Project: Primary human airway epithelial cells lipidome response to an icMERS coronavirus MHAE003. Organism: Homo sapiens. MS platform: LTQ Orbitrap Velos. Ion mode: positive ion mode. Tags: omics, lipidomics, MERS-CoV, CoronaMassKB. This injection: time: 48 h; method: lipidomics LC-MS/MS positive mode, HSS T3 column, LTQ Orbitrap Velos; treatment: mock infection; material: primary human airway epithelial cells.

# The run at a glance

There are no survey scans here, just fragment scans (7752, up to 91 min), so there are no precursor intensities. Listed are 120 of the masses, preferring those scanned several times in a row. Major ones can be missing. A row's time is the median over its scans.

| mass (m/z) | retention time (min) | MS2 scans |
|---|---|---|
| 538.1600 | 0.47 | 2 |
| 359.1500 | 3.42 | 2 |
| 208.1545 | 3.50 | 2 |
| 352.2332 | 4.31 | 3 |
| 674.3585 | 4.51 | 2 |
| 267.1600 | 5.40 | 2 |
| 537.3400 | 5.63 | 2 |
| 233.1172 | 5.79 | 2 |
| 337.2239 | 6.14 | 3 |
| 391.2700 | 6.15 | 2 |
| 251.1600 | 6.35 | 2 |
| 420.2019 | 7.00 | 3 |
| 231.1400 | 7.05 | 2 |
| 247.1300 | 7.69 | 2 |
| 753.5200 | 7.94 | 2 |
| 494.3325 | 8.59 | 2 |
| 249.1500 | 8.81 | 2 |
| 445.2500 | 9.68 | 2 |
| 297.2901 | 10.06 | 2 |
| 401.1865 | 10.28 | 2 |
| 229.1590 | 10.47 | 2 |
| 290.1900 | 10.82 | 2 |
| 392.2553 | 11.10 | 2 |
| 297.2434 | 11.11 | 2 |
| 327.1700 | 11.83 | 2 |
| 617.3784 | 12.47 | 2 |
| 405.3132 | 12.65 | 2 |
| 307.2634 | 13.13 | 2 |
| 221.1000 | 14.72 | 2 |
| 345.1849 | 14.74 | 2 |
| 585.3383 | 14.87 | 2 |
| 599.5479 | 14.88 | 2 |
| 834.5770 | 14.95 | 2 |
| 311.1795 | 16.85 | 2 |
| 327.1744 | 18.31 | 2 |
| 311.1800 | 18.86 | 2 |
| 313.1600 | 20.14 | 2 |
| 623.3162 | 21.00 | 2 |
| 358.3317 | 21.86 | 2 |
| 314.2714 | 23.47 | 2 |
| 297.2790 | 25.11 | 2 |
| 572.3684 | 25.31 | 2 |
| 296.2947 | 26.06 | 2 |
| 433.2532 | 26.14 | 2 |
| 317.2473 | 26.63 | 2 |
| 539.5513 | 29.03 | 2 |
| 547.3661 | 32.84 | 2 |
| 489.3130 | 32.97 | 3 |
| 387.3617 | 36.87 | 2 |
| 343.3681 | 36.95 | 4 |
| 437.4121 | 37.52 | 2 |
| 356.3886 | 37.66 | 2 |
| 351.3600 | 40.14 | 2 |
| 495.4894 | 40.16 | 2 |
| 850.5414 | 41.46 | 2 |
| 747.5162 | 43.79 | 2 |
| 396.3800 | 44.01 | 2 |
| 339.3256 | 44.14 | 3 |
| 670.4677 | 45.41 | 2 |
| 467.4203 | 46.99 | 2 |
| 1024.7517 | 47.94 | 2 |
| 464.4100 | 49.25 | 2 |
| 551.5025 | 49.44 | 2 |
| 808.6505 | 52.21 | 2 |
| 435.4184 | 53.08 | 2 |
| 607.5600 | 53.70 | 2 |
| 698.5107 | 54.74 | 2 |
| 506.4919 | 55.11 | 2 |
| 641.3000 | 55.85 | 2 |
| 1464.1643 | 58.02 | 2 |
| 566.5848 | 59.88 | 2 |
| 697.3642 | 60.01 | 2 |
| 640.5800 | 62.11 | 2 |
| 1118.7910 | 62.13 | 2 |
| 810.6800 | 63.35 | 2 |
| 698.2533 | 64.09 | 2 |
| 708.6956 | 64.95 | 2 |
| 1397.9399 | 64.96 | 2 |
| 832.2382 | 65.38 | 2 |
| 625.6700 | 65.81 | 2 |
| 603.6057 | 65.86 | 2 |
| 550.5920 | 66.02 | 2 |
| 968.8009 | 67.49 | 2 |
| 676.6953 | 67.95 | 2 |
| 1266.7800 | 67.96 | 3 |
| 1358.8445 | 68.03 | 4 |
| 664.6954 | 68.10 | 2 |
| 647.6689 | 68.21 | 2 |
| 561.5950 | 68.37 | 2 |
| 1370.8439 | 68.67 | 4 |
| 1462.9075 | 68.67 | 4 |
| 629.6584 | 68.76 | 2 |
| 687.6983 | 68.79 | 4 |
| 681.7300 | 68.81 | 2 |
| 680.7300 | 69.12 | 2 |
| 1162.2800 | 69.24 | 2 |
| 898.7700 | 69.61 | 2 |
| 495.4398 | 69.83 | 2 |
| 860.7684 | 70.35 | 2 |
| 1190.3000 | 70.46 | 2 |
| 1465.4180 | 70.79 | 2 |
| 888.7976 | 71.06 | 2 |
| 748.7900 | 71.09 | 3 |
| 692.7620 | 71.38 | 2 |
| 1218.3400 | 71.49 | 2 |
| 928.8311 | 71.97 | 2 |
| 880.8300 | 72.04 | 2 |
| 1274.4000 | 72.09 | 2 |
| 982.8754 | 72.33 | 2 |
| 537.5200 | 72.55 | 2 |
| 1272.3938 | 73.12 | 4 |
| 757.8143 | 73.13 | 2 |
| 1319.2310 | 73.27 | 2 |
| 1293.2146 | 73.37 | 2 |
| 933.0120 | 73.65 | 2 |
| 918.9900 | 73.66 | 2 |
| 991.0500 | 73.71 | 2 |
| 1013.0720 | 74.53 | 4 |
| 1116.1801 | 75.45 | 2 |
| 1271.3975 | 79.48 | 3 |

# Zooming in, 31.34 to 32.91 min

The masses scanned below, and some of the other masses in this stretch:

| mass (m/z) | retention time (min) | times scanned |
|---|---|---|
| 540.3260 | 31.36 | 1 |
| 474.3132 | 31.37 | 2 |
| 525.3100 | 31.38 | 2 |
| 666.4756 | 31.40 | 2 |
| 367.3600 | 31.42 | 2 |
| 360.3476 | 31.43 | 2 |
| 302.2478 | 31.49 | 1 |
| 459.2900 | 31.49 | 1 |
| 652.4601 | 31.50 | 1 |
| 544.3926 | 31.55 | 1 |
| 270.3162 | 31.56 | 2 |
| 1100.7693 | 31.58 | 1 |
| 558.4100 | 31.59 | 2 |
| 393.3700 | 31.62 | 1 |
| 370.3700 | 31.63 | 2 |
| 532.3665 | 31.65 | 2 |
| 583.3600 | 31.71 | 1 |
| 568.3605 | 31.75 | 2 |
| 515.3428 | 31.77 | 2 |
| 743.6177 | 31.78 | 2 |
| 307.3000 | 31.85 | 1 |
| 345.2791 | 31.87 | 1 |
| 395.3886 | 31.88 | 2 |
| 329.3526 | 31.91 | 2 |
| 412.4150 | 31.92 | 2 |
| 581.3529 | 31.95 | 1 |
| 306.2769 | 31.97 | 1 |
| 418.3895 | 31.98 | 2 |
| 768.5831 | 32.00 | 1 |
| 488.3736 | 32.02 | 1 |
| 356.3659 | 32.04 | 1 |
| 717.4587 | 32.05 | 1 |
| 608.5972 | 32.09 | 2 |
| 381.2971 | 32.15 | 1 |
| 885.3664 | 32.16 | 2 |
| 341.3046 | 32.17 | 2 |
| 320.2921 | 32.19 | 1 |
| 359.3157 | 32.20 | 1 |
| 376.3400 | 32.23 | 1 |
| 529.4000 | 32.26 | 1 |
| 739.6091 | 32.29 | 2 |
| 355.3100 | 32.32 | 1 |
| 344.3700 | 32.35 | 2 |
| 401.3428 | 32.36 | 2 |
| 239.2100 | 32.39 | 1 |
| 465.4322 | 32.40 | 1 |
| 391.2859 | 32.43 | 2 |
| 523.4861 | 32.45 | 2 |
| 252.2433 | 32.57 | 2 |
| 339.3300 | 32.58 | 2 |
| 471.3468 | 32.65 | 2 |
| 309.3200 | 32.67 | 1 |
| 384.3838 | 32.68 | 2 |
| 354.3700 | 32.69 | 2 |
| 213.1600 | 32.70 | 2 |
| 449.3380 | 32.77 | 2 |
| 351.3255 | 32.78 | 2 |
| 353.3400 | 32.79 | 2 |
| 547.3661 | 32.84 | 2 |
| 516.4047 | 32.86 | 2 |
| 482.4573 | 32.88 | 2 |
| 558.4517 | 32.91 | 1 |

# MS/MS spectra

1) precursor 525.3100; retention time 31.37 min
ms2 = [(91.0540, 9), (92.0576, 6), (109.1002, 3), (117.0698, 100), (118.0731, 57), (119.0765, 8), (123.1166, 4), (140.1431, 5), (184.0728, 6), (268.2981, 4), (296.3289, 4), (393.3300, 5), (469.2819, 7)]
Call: Fragments with one fitting formula: 117.0698 C9H9+, 91.0540 C7H7+. Formula: undetermined. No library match.

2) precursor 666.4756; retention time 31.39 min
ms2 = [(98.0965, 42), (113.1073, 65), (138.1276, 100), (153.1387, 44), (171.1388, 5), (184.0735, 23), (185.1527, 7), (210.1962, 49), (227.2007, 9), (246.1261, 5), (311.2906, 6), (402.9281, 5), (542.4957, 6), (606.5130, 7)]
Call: Fragments with one fitting formula: 153.1387 C9H17N2+, 138.1276 C9H16N+, 113.1073 C6H13N2+, 98.0965 C6H12N+. Formula: undetermined. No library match.

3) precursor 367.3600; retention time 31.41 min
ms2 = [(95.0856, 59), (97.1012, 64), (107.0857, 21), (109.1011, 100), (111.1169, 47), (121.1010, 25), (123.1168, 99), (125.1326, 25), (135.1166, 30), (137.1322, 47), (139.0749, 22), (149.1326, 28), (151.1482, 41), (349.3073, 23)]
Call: Fragments with one fitting formula: 151.1482 C11H19+, 149.1326 C11H17+, 137.1322 C10H17+, 135.1166 C10H15+, 125.1326 C9H17+, 123.1168 C9H15+, 121.1010 C9H13+, 111.1169 C8H15+, 109.1011 C8H13+, 107.0857 C8H11+, 97.1012 C7H13+, 95.0856 C7H11+. Formula: undetermined. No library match.

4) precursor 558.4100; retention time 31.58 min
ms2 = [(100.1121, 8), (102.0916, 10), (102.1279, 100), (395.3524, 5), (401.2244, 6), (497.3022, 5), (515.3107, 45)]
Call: Fragments with one fitting formula: 102.1279 C6H16N+, 102.0916 C5H12NO+, 100.1121 C6H14N+. Formula: undetermined. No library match.

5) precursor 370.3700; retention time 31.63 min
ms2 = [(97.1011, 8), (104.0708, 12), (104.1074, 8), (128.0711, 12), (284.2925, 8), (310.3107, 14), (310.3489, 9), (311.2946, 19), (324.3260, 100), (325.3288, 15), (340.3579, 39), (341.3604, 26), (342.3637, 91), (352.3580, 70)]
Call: Best ion formula, uncertain: C23H48NO2+.
Annotated peaks:
- 352.3580 C23H46NO+ (H2O lost)
- 340.3579 C22H46NO+ (CH2O lost)
- 324.3260 C21H42NO+ (C2H6O lost)
- 311.2946 C20H39O2+ (C3H9N lost)
- 310.3107 C20H40NO+ (C3H8O lost)
- 104.1074 C5H14NO+
- 104.0708 C4H10NO2+
- 97.1011 C7H13+

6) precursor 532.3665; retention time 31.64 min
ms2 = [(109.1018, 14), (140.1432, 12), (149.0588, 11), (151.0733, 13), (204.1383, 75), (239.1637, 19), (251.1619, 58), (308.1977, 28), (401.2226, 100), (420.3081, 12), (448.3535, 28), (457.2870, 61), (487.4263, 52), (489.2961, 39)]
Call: Fragments with one fitting formula: 140.1432 C9H18N+, 109.1018 C8H13+. Formula: undetermined. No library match.

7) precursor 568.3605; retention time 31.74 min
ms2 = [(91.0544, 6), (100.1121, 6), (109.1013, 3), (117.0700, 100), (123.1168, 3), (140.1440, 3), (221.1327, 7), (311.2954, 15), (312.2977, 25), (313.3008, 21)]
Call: Fragments with one fitting formula: 117.0700 C9H9+, 100.1121 C6H14N+, 91.0544 C7H7+. Formula: undetermined. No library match.

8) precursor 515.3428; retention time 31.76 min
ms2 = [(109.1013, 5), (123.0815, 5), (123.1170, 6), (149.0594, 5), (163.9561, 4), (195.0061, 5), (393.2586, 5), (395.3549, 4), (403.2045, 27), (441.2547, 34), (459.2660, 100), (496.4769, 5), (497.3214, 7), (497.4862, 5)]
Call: Fragments with one fitting formula: 123.1170 C9H15+, 109.1013 C8H13+. Formula: undetermined. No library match.

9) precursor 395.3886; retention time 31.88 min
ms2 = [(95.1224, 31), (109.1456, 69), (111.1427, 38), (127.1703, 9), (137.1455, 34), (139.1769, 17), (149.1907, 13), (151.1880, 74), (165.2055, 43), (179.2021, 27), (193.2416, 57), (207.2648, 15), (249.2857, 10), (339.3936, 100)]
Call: The ion is C26H51O2+. A better scan would help confirm this. Much of the strong signal is not assigned to this ion.

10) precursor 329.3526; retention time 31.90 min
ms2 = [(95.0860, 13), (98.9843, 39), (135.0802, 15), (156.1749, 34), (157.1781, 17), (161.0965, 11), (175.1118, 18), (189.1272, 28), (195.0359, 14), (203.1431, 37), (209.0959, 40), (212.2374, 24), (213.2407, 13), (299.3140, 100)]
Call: Fragments with one fitting formula: 156.1749 C10H22N+, 95.0860 C7H11+. Formula: undetermined. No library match.

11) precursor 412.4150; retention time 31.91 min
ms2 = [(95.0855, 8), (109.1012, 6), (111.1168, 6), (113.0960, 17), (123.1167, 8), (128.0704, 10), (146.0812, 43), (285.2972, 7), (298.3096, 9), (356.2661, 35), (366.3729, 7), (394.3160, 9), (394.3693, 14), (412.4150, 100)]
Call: Best ion formula, uncertain: C26H54NO2+. A better scan would help confirm this.

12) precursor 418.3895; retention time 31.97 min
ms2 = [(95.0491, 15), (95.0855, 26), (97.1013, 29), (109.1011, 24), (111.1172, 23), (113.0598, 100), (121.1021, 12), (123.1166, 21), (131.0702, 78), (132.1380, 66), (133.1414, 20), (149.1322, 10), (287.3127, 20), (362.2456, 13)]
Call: Formula candidates: C24H52NO4+, score 0.57. If C24H52NO4+: assigned product ions: 149.1322 C11H17+, 131.0702 C6H11O3+, 123.1166 C9H15+, 121.1021 C9H13+, 113.0598 C6H9O2+, 111.1172 C8H15+, 109.1011 C8H13+, 97.1013 C7H13+, 95.0855 C7H11+, 95.0491 C6H7O+. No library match.

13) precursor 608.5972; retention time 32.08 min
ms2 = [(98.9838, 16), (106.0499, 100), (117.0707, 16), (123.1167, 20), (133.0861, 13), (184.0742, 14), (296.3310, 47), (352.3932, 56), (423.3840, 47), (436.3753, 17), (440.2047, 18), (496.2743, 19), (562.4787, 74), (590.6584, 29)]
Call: Best ion formula, uncertain: C39H78NO3+.
Annotated peaks:
- 423.3840 C27H51O3+ (C12H27N lost)
- 352.3932 C24H50N+
- 296.3310 C20H42N+
- 123.1167 C9H15+
- 117.0707 C9H9+

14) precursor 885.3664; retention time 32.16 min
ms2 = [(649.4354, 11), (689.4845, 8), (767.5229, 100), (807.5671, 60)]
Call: Best ion formula, uncertain: C53H59O8P2+. A better scan would help confirm this. Much of the strong signal is not assigned to this ion.

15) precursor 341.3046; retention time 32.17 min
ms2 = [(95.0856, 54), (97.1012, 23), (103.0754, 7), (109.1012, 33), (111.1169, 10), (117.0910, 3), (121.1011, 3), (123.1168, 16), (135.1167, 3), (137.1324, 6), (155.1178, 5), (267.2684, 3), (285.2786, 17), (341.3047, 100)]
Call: Probably MG 18:0, C21H42O4, as [M+H-H2O]+.
Annotated peaks:
- 341.3047 C21H41O3+ (precursor)
- 285.2786 C18H37O2+ (C3H4O lost)
- 267.2684 C18H35O+ (C3H6O2 lost)
- 137.1324 C10H17+
- 135.1167 C10H15+
- 123.1168 C9H15+
- 121.1011 C9H13+
- 117.0910 C6H13O2+
- 111.1169 C8H15+
- 109.1012 C8H13+
- 103.0754 C5H11O2+
- 97.1012 C7H13+
- 95.0856 C7H11+

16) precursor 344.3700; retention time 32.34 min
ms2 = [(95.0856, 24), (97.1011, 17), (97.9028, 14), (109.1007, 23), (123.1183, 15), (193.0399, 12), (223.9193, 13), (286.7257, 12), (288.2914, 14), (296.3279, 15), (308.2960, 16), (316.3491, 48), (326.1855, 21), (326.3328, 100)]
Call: Fragments with one fitting formula: 109.1007 C8H13+, 97.1011 C7H13+, 95.0856 C7H11+. Formula: undetermined. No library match.

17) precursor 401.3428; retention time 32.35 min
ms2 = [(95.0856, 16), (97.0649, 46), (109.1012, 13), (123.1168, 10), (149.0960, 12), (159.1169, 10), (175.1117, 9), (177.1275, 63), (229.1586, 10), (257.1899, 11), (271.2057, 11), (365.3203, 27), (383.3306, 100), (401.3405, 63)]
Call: Tentatively 7-alpha-hydroxy-4-cholesten-3-one, CC(C)CCCC(C)C1CCC2C3C(O)CC4=CC(=O)CCC4(C)C3CCC12C (C27H44O2, [M+H]+).
Chance of each structure for C27H44O2 [M+H]+:
- 0.52 7-alpha-hydroxy-4-cholesten-3-one, CC(C)CCCC(C)C1CCC2C3C(O)CC4=CC(=O)CCC4(C)C3CCC12C
- 0.07 CC(C)CCCC(C)C1CC(O)C2C3CC=C4CC(=O)CCC4(C)C3CCC12C
- 0.05 CC(C)CCCC(C)C1CCC2C3CCC4=CC(=O)CCC4(C)C3C(O)CC12C
- 0.05 CC(C)CCCC(C)C1CCC2C3CC(O)C4=CC(=O)CCC4(C)C3CCC12C
- 0.04 alfacalcidol, C=C1C(=CC=C2CCCC3(C)C2CCC3C(C)CCCC(C)C)CC(O)CC1O
- 0.27 something else
Annotated peaks:
- 401.3405 C27H45O2+ (precursor)
- 383.3306 C27H43O+ (H2O lost)
- 365.3203 C27H41+ (2 H2O lost)
- 271.2057 C19H27O+ (C8H18O lost)
- 257.1899 C18H25O+ (C9H20O lost)
- 229.1586 C16H21O+ (C11H24O lost)
- 177.1275 C12H17O+
- 175.1117 C12H15O+
- 159.1169 C12H15+
- 149.0960 C10H13O+
- 123.1168 C9H15+
- 109.1012 C8H13+
- 97.0649 C6H9O+
- 95.0856 C7H11+

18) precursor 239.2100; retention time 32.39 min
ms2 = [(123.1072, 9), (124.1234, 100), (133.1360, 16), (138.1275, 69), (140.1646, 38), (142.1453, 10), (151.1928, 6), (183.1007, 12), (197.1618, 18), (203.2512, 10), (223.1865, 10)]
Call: Best ion formula, uncertain: C14H27N2O+. A better scan would help confirm this.

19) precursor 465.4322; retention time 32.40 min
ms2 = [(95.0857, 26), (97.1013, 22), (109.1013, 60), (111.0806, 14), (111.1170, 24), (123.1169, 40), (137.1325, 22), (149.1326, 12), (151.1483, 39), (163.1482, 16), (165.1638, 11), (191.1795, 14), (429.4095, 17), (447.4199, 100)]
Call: C30H57O3+; most likely C30H56O3 as [M+H]+. No structure assigned.
Annotated peaks:
- 447.4199 C30H55O2+ (H2O lost)
- 429.4095 C30H53O+ (2 H2O lost)
- 191.1795 C14H23+
- 165.1638 C12H21+
- 163.1482 C12H19+
- 151.1483 C11H19+
- 149.1326 C11H17+
- 137.1325 C10H17+
- 123.1169 C9H15+
- 111.1170 C8H15+
- 111.0806 C7H11O+
- 109.1013 C8H13+
- 97.1013 C7H13+
- 95.0857 C7H11+

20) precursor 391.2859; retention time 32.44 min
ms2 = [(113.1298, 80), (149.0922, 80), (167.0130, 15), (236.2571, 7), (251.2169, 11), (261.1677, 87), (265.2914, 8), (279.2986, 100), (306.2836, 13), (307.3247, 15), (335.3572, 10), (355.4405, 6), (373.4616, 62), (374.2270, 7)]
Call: Best ion formula, uncertain: C24H39O4+. A better scan would help confirm this. Much of the strong signal is not assigned to this ion.

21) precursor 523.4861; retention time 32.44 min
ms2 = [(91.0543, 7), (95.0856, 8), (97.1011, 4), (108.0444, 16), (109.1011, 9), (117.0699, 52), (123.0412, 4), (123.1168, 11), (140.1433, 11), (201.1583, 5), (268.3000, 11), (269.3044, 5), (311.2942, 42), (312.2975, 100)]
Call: Fragments with one fitting formula: 140.1433 C9H18N+, 123.1168 C9H15+, 117.0699 C9H9+, 109.1011 C8H13+, 95.0856 C7H11+, 91.0543 C7H7+. Formula: undetermined. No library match.

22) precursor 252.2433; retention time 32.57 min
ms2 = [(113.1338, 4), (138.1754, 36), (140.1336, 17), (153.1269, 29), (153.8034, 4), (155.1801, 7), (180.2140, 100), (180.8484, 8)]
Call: The ion is C15H30N3+. A better scan would help confirm this. Much of the strong signal is not assigned to this ion.

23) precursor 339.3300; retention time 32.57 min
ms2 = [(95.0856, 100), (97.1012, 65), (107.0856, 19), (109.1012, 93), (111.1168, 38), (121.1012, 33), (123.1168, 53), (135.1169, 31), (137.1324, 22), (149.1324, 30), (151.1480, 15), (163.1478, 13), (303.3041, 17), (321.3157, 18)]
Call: Fragments with one fitting formula: 137.1324 C10H17+, 135.1169 C10H15+, 123.1168 C9H15+, 121.1012 C9H13+, 111.1168 C8H15+, 109.1012 C8H13+, 107.0856 C8H11+, 97.1012 C7H13+, 95.0856 C7H11+. Formula: undetermined. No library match.

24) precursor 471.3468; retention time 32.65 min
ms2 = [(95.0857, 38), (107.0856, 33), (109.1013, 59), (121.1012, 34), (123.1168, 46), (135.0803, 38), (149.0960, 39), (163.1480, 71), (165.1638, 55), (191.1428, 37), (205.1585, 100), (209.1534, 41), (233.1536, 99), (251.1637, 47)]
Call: C30H47O4+; most likely C30H46O4 as [M+H]+. No structure assigned.
Annotated peaks:
- 251.1637 C15H23O3+
- 233.1536 C15H21O2+
- 209.1534 C13H21O2+
- 205.1585 C14H21O+
- 191.1428 C13H19O+
- 165.1638 C12H21+
- 163.1480 C12H19+
- 149.0960 C10H13O+
- 135.0803 C9H11O+
- 123.1168 C9H15+
- 121.1012 C9H13+
- 109.1013 C8H13+
- 107.0856 C8H11+
- 95.0857 C7H11+

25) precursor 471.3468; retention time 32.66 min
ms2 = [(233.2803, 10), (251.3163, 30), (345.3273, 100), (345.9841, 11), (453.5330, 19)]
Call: The ion is C30H47O4+. A better scan would help confirm this. Much of the strong signal is not assigned to this ion.

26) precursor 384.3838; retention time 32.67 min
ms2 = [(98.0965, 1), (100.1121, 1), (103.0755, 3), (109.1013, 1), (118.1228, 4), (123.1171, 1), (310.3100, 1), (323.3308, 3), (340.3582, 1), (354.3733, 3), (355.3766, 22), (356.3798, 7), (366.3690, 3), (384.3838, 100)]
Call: Best ion formula, uncertain: C24H50NO2+.

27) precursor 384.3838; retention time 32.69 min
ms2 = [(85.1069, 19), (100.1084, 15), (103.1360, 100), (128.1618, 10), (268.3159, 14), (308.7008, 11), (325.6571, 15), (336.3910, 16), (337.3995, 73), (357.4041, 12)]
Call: Best ion formula, uncertain: C24H50NO2+. Much of the strong signal is not assigned to this ion.

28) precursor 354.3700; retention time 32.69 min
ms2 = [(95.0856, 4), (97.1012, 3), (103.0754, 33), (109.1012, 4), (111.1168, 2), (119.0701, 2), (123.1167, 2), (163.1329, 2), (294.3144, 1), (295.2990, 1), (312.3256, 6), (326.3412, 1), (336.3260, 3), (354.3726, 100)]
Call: Best ion formula, uncertain: C23H48NO+.

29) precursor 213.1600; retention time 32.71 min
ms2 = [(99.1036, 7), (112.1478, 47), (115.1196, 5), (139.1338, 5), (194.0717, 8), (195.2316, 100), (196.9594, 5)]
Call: The ion is C11H21N2O2+. A better scan would help confirm this. Much of the strong signal is not assigned to this ion.

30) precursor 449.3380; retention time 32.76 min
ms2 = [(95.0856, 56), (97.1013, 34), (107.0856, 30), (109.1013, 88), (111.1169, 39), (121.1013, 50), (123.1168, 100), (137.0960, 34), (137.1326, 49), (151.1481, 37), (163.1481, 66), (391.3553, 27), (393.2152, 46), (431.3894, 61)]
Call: Fragments with one fitting formula: 163.1481 C12H19+, 151.1481 C11H19+, 137.1326 C10H17+, 123.1168 C9H15+, 121.1013 C9H13+, 111.1169 C8H15+, 109.1013 C8H13+, 107.0856 C8H11+, 97.1013 C7H13+, 95.0856 C7H11+. Formula candidates: C26H45N2O4+, score 0.22. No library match.

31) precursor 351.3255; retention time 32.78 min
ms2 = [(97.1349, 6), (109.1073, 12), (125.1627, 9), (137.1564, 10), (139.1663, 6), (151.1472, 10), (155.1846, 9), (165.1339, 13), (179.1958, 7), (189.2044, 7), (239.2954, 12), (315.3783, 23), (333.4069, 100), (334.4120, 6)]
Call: The ion is C23H43O2+. A better scan would help confirm this. Much of the strong signal is not assigned to this ion.

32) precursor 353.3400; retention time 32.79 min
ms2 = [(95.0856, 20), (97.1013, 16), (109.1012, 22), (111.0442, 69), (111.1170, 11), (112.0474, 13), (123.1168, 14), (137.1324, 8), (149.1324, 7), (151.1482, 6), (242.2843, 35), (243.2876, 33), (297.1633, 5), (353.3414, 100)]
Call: Fragments with one fitting formula: 151.1482 C11H19+, 149.1324 C11H17+, 137.1324 C10H17+, 123.1168 C9H15+, 111.1170 C8H15+, 109.1012 C8H13+, 97.1013 C7H13+, 95.0856 C7H11+. Formula: undetermined. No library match.

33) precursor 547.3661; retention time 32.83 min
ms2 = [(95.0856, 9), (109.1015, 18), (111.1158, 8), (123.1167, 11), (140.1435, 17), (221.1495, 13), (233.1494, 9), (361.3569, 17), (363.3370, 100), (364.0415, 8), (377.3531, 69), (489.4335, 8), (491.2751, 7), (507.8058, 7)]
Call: Fragments with one fitting formula: 140.1435 C9H18N+, 123.1167 C9H15+, 111.1158 C8H15+, 109.1015 C8H13+, 95.0856 C7H11+. Formula: undetermined. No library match.

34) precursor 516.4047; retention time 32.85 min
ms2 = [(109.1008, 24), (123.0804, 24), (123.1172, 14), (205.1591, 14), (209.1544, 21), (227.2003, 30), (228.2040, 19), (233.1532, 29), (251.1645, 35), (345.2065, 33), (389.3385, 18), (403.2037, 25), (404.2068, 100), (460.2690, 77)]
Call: Fragments with one fitting formula: 123.1172 C9H15+, 109.1008 C8H13+. Formula: undetermined. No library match.

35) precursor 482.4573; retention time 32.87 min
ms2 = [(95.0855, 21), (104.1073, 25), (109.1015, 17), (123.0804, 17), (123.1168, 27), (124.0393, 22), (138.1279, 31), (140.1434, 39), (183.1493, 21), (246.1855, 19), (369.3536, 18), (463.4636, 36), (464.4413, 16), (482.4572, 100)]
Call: Fragments with one fitting formula: 140.1434 C9H18N+, 138.1279 C9H16N+, 123.1168 C9H15+, 109.1015 C8H13+, 104.1073 C5H14NO+, 95.0855 C7H11+. Possible markers: 104.1073 (choline). Formula: undetermined. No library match.

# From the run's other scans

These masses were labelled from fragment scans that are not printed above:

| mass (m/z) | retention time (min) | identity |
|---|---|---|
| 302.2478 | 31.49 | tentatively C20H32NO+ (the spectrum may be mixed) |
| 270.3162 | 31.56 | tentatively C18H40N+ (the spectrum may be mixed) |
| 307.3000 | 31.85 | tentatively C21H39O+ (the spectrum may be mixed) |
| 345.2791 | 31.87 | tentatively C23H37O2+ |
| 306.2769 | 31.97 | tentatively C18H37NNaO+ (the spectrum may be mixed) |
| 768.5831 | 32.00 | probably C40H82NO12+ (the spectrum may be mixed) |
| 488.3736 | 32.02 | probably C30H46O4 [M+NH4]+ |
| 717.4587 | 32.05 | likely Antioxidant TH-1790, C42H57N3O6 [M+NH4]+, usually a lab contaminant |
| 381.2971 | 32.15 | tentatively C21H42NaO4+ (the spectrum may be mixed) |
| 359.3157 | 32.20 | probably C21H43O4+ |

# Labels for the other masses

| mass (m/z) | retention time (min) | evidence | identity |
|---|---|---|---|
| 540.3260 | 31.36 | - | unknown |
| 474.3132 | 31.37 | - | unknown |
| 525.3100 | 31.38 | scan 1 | unknown |
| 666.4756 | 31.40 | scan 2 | unknown |
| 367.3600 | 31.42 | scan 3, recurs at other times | unknown (perhaps background, or a peak's tail) |
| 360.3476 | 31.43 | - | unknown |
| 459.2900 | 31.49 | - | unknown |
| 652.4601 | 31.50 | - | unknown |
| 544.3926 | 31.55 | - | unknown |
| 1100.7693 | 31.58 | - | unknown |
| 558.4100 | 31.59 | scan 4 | unknown |
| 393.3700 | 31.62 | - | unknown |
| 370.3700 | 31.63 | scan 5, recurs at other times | tentatively C23H48NO2+ (perhaps background, or a peak's tail) |
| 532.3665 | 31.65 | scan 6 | unknown |
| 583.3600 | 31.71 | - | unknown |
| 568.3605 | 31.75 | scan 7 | unknown |
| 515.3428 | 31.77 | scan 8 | unknown |
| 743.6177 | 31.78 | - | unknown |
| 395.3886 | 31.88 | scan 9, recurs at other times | probably C26H51O2+ (the spectrum may be mixed) (perhaps background, or a peak's tail) |
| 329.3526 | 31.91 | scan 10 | unknown |
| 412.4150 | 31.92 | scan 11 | tentatively C26H54NO2+ |
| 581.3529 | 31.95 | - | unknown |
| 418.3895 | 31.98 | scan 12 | unknown |
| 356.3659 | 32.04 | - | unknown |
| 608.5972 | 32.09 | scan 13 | tentatively C39H78NO3+ |
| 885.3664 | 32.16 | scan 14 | tentatively C53H59O8P2+ (the spectrum may be mixed) |
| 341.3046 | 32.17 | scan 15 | likely MG 18:0, C21H42O4 [M+H-H2O]+ |
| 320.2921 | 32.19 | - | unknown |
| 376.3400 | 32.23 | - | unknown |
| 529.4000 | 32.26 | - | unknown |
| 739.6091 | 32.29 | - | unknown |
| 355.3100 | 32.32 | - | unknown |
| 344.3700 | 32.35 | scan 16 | unknown |
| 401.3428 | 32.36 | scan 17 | tentatively 7-alpha-hydroxy-4-cholesten-3-one, C27H44O2 [M+H]+ |
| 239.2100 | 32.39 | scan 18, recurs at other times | tentatively C14H27N2O+ (perhaps background, or a peak's tail) |
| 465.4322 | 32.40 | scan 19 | probably C30H56O3 [M+H]+ |
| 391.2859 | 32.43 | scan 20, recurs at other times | tentatively C24H39O4+ (the spectrum may be mixed) (perhaps background, or a peak's tail) |
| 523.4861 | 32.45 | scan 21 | unknown |
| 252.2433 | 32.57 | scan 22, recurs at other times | probably C15H30N3+ (the spectrum may be mixed) (perhaps background, or a peak's tail) |
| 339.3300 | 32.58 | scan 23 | unknown |
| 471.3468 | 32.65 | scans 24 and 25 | probably C30H46O4 [M+H]+ |
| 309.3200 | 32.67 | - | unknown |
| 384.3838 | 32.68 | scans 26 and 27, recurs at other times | tentatively C24H50NO2+ (perhaps background, or a peak's tail) |
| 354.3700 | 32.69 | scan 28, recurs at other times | tentatively C23H48NO+ (perhaps background, or a peak's tail) |
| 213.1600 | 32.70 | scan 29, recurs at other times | probably C11H21N2O2+ (the spectrum may be mixed) (perhaps background, or a peak's tail) |
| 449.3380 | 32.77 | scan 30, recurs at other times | unknown (perhaps background, or a peak's tail) |
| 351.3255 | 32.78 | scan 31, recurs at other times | probably C23H43O2+ (the spectrum may be mixed) (perhaps background, or a peak's tail) |
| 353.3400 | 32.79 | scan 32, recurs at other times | unknown (perhaps background, or a peak's tail) |
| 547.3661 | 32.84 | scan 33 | unknown |
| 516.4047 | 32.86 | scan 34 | unknown |
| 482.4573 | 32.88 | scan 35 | unknown |
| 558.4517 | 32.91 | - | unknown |